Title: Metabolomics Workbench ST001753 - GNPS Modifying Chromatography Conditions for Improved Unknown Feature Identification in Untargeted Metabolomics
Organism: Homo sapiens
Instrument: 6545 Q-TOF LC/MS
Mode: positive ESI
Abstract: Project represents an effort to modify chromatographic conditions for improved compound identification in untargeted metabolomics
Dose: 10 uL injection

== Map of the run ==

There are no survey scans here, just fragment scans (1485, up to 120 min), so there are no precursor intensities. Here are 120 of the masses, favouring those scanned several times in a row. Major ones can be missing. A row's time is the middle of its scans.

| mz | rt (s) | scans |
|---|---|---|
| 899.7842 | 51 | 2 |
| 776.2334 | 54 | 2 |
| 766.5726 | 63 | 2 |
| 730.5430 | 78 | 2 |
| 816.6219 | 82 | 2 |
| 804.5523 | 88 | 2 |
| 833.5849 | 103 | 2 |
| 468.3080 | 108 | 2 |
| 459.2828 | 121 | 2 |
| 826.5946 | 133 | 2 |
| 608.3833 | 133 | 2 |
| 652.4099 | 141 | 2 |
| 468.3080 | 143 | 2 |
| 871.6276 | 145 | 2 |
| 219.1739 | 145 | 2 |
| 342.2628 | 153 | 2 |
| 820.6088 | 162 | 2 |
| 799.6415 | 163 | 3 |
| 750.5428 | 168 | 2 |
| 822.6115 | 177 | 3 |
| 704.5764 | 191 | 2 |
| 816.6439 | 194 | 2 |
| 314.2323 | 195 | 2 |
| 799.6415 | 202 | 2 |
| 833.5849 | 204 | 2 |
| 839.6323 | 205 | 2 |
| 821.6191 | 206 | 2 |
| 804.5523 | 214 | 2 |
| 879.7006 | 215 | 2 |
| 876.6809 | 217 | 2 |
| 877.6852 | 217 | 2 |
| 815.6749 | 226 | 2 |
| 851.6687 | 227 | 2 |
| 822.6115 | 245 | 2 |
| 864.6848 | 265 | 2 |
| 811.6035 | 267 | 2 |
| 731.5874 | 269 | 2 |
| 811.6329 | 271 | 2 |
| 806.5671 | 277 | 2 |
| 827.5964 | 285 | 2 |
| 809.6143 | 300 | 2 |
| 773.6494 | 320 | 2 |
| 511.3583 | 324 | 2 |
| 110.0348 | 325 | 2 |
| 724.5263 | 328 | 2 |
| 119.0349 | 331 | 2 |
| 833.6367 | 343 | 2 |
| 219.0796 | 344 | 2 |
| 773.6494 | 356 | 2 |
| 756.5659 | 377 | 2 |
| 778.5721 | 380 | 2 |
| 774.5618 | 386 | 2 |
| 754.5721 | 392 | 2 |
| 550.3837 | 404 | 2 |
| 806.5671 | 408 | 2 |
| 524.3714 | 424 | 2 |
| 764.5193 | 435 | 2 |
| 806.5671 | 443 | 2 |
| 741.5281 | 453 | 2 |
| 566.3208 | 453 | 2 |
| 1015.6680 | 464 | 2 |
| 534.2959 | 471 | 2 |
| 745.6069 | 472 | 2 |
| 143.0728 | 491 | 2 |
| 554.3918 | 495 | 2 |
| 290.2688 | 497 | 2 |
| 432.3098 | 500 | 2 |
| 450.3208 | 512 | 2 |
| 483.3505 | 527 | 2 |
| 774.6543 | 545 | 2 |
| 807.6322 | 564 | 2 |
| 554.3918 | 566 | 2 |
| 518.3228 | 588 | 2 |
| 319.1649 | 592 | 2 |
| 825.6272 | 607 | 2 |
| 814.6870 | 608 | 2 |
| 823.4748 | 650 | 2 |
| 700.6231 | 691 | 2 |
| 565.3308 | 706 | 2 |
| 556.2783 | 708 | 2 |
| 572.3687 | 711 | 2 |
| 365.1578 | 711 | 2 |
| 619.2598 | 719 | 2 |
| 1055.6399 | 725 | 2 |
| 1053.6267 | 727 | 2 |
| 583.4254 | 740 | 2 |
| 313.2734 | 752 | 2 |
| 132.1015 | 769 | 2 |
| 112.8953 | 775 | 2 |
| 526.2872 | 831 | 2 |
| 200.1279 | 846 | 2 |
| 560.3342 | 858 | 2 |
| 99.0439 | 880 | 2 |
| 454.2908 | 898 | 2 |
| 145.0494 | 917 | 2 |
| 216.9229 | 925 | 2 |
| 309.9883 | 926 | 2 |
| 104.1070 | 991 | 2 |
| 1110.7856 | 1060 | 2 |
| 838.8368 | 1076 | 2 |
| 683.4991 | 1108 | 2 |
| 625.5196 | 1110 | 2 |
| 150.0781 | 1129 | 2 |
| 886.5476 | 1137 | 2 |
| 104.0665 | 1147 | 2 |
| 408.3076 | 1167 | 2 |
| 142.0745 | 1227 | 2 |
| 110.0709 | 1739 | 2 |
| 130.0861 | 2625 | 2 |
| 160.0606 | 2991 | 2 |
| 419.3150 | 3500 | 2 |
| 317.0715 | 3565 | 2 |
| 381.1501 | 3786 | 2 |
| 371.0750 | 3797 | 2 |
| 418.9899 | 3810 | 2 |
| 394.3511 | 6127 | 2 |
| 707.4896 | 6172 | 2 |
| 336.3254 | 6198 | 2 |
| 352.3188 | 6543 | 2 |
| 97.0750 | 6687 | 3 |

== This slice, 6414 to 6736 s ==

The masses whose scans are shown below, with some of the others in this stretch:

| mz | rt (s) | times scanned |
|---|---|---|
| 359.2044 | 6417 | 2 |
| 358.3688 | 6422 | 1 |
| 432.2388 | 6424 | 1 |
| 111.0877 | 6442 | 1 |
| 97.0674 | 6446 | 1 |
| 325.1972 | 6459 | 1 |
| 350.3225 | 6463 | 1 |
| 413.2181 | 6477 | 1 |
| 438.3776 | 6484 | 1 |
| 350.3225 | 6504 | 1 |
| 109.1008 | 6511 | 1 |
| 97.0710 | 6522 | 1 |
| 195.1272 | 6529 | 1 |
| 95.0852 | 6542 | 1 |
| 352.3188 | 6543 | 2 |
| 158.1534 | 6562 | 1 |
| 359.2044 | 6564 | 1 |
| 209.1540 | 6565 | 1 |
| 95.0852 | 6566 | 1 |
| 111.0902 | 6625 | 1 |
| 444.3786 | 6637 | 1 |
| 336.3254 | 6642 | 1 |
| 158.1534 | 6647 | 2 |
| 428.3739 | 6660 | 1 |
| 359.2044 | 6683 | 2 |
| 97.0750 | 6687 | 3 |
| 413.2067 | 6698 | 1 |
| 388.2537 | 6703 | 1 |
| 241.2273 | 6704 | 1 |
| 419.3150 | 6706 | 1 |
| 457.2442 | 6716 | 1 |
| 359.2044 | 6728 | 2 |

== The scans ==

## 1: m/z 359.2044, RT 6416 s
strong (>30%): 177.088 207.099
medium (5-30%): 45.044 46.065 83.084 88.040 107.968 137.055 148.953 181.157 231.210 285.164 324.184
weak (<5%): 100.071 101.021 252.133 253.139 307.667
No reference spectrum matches. No confident formula. Small ions: 88.040 C3H6NO2+, 46.065 C2H8N+.

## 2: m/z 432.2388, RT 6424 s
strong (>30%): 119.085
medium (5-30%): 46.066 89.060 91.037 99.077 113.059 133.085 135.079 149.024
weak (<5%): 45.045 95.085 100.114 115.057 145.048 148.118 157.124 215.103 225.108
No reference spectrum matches. No confident formula. Small ions: 119.085 C9H11+, 89.060 C4H9O2+, 46.066 C2H8N+.

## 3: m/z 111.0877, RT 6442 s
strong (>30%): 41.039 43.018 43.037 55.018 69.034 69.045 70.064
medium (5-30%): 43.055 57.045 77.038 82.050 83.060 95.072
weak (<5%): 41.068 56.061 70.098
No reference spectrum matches. No confident formula. Small ions: 43.055 C3H7+.

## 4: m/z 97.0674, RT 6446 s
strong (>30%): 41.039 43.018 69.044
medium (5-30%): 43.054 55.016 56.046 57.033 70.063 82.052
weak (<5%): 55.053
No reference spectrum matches. No confident formula.

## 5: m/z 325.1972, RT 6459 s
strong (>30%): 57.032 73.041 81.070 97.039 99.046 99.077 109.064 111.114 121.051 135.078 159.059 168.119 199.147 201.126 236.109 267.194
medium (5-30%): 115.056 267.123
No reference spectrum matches. No confident formula. Small ions: 97.039 C4H5N2O+, 81.070 C6H9+.

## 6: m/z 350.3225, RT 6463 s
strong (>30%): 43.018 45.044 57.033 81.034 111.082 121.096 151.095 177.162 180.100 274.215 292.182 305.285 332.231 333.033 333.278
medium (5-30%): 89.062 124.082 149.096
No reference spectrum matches. No confident formula. Small ions: 121.096 C4H13N2O2+, 81.034 C5H5O+, 57.033 C3H5O+, 43.018 C2H3O+.

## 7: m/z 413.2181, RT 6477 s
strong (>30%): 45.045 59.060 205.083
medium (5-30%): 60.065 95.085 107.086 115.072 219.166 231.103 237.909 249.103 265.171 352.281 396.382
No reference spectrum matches. No confident formula. Small ions: 107.086 C8H11+, 95.085 C7H11+, 59.060 C2H7N2+.

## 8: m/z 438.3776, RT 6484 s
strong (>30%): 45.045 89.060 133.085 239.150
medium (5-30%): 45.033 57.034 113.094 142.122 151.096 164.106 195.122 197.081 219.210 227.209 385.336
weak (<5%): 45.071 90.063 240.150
[M+NH4]+ of C23H48O6; a weak lead is 2-[2-[2-[2-(2-tridecoxyethoxy)ethoxy]ethoxy]ethoxy]ethanol, CCCCCCCCCCCCCOCCOCCOCCOCCOCCO or something close to it. Likely class: Organooxygen compounds.
Possible structures for C23H48O6 [M+NH4]+ (probability): 2-[2-[2-[2-(2-tridecoxyethoxy)ethoxy]ethoxy]ethoxy]ethanol, CCCCCCCCCCCCCOCCOCCOCCOCCOCCO, p=18%; CCCCCCCCCCCC(C)OCCOCCOCCOCCOCCO (in silico), p=5%; other, p=77%
Peak assignments: 239.150 = C10H23O6+ loss of C13H29N; 219.210 = C16H27+; 195.122 = C8H19O5+; 151.096 = C6H15O4+; 57.034 = C3H5O+; 45.033 = C2H5O+

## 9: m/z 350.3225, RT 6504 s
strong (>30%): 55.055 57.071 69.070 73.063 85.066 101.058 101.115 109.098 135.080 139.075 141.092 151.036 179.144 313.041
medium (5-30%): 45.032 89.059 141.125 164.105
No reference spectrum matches. No confident formula. Small ions: 89.059 C4H9O2+, 69.070 C5H9+.

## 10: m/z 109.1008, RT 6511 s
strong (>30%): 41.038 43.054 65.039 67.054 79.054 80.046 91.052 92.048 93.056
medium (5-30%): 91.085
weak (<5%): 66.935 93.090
Best ion formula, uncertain: C8H13+.
Peak assignments: 79.054 = C6H7+ loss of C2H6; 67.054 = C5H7+ loss of C3H6; 65.039 = C5H5+ loss of C3H8; 43.054 = C3H7+ loss of C5H6; 41.038 = C3H5+ loss of C5H8

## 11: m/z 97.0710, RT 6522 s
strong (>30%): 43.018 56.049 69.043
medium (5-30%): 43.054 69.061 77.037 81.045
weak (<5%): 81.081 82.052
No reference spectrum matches. No confident formula.

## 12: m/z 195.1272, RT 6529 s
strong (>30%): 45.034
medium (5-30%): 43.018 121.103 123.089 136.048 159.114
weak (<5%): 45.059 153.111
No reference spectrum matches. No confident formula. Small ions: 45.034 C2H5O+.

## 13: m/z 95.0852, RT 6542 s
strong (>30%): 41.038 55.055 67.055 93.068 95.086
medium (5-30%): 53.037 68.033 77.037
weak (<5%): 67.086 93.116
Ion formula C7H11+; adduct and structure open.
Peak assignments: 95.086 = precursor; 67.055 = C5H7+ loss of C2H4; 55.055 = C4H7+ loss of C3H4; 41.038 = C3H5+ loss of C4H6

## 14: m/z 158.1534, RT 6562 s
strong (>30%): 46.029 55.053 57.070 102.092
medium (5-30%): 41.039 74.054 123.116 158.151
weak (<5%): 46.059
C9H20NO+; most likely C9H19NO as [M+H]+. No structure assigned. Likely class: Carboxylic acids and derivatives.
Peak assignments: 123.116 = C9H15+ loss of H2O + NH3; 102.092 = C5H12NO+ loss of C4H8; 57.070 = C4H9+ loss of C5H11NO; 55.053 = C4H7+ loss of C5H13NO; 46.029 = CH4NO+ loss of C8H16; 41.039 = C3H5+ loss of C6H15NO

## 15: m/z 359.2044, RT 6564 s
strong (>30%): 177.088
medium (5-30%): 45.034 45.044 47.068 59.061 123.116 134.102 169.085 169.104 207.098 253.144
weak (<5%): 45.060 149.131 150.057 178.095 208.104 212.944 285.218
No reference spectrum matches. No confident formula. Small ions: 123.116 C9H15+, 59.061 C2H7N2+, 45.034 C2H5O+.

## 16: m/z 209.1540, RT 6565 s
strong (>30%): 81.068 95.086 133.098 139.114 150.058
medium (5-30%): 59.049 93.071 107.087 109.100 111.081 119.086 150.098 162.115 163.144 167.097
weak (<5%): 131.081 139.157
Best ion formula, uncertain: C13H21O2+. This scan alone may not settle the call.

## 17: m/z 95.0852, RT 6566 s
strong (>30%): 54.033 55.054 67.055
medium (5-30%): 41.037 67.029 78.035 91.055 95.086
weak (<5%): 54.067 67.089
Ion formula C7H11+; adduct and structure open. Possibly formed in the source.
Peak assignments: 95.086 = precursor; 67.055 = C5H7+ loss of C2H4; 55.054 = C4H7+ loss of C3H4

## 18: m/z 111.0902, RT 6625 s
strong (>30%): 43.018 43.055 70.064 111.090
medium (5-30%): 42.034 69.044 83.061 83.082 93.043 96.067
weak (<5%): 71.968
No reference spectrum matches. No confident formula. Mass differences fit C3H6 to 69.044. Small ions: 70.064 C4H8N+, 43.055 C3H7+, 42.034 C2H4N+.

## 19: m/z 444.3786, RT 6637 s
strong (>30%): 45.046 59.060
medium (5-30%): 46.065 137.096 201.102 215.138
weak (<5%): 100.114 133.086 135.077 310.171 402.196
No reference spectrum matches. No confident formula. Small ions: 137.096 C9H13O+, 59.060 C2H7N2+, 46.065 C2H8N+.

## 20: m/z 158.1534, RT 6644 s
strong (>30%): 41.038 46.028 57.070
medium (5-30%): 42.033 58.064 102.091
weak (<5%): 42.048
C9H20NO+; most likely C9H19NO as [M+H]+. No structure assigned. Likely class: Carboxylic acids and derivatives.
Peak assignments: 102.091 = C5H12NO+ loss of C4H8; 58.064 = C3H8N+ loss of C6H12O; 57.070 = C4H9+ loss of C5H11NO; 46.028 = CH4NO+ loss of C8H16; 42.033 = C2H4N+ loss of C7H16O; 41.038 = C3H5+ loss of C6H15NO

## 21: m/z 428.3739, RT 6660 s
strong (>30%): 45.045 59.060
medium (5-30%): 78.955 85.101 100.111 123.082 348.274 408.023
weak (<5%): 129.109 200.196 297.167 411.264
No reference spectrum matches. Ranked ion formulas (unconfirmed): C26H46N5+ 0.20. Small ions: 85.101 C6H13+, 59.060 C2H7N2+.

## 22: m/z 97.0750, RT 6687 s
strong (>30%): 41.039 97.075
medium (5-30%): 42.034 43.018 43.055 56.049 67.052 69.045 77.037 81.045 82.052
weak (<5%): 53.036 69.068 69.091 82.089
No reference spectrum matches. No confident formula. Small ions: 81.045 C4H5N2+, 69.045 C3H5N2+, 56.049 C3H6N+, 43.055 C3H7+, 42.034 C2H4N+, 41.039 C3H5+.

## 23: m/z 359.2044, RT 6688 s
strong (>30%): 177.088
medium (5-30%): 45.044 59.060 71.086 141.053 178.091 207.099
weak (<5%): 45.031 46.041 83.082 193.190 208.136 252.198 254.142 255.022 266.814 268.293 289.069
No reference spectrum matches. No confident formula. Small ions: 71.086 C5H11+, 59.060 C2H7N2+.

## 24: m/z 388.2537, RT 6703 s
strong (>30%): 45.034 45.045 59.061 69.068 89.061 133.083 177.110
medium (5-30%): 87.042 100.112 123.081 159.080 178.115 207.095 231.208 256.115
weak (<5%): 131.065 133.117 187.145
Best ion formula, uncertain: C16H38NO9+.

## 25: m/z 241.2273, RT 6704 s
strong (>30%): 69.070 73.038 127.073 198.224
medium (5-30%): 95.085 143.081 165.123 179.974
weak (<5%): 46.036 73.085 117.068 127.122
Best ion formula, uncertain: C14H29N2O+. Some main peaks are unassigned, so the spectrum may be mixed.

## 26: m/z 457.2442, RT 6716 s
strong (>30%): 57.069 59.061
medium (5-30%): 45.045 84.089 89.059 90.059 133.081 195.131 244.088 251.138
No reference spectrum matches. No confident formula. Small ions: 89.059 C4H9O2+, 59.061 C2H7N2+, 57.069 C4H9+.

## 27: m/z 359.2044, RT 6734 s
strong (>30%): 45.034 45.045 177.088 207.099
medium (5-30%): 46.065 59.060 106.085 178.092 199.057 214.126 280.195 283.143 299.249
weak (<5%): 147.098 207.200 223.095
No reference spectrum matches. No confident formula. Small ions: 59.060 C2H7N2+, 46.065 C2H8N+, 45.034 C2H5O+.

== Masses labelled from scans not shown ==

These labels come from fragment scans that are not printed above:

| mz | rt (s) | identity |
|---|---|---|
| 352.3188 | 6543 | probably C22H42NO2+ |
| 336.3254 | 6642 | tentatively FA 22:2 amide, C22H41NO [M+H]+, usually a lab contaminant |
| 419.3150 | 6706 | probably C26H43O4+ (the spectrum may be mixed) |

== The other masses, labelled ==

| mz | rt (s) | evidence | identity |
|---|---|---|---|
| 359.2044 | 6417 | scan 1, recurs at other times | unlabelled (perhaps background, or a peak's tail) |
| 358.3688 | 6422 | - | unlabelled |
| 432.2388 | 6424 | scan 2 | unlabelled |
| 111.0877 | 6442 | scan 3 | unlabelled |
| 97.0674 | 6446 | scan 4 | unlabelled |
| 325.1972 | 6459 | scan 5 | unlabelled |
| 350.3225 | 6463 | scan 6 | unlabelled |
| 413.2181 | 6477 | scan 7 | unlabelled |
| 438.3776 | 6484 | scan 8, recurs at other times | tentatively 2-[2-[2-[2-(2-tridecoxyethoxy)ethoxy]ethoxy]ethoxy]ethanol or an isomer, C23H48O6 [M+NH4]+, usually a lab contaminant (perhaps background, or a peak's tail) |
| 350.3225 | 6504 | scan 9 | unlabelled |
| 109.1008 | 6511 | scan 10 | tentatively C8H13+ |
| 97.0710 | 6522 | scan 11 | unlabelled |
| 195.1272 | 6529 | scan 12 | unlabelled |
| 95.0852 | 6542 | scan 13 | C7H11+ |
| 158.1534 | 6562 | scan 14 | probably C9H19NO [M+H]+ |
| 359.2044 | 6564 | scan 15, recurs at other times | unlabelled (perhaps background, or a peak's tail) |
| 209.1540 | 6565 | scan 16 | tentatively C13H21O2+ |
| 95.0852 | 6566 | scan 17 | probably C7H11+ |
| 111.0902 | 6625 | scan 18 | unlabelled |
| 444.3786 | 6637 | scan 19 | unlabelled |
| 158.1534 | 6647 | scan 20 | probably C9H19NO [M+H]+ |
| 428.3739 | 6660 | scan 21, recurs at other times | unlabelled (perhaps background, or a peak's tail) |
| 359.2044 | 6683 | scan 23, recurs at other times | unlabelled (perhaps background, or a peak's tail) |
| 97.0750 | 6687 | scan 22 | unlabelled |
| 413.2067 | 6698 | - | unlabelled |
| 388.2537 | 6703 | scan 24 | tentatively C16H38NO9+ |
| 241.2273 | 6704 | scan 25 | tentatively C14H29N2O+ (the spectrum may be mixed) |
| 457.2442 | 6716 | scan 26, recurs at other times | unlabelled (perhaps background, or a peak's tail) |
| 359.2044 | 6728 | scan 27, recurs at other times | unlabelled (perhaps background, or a peak's tail) |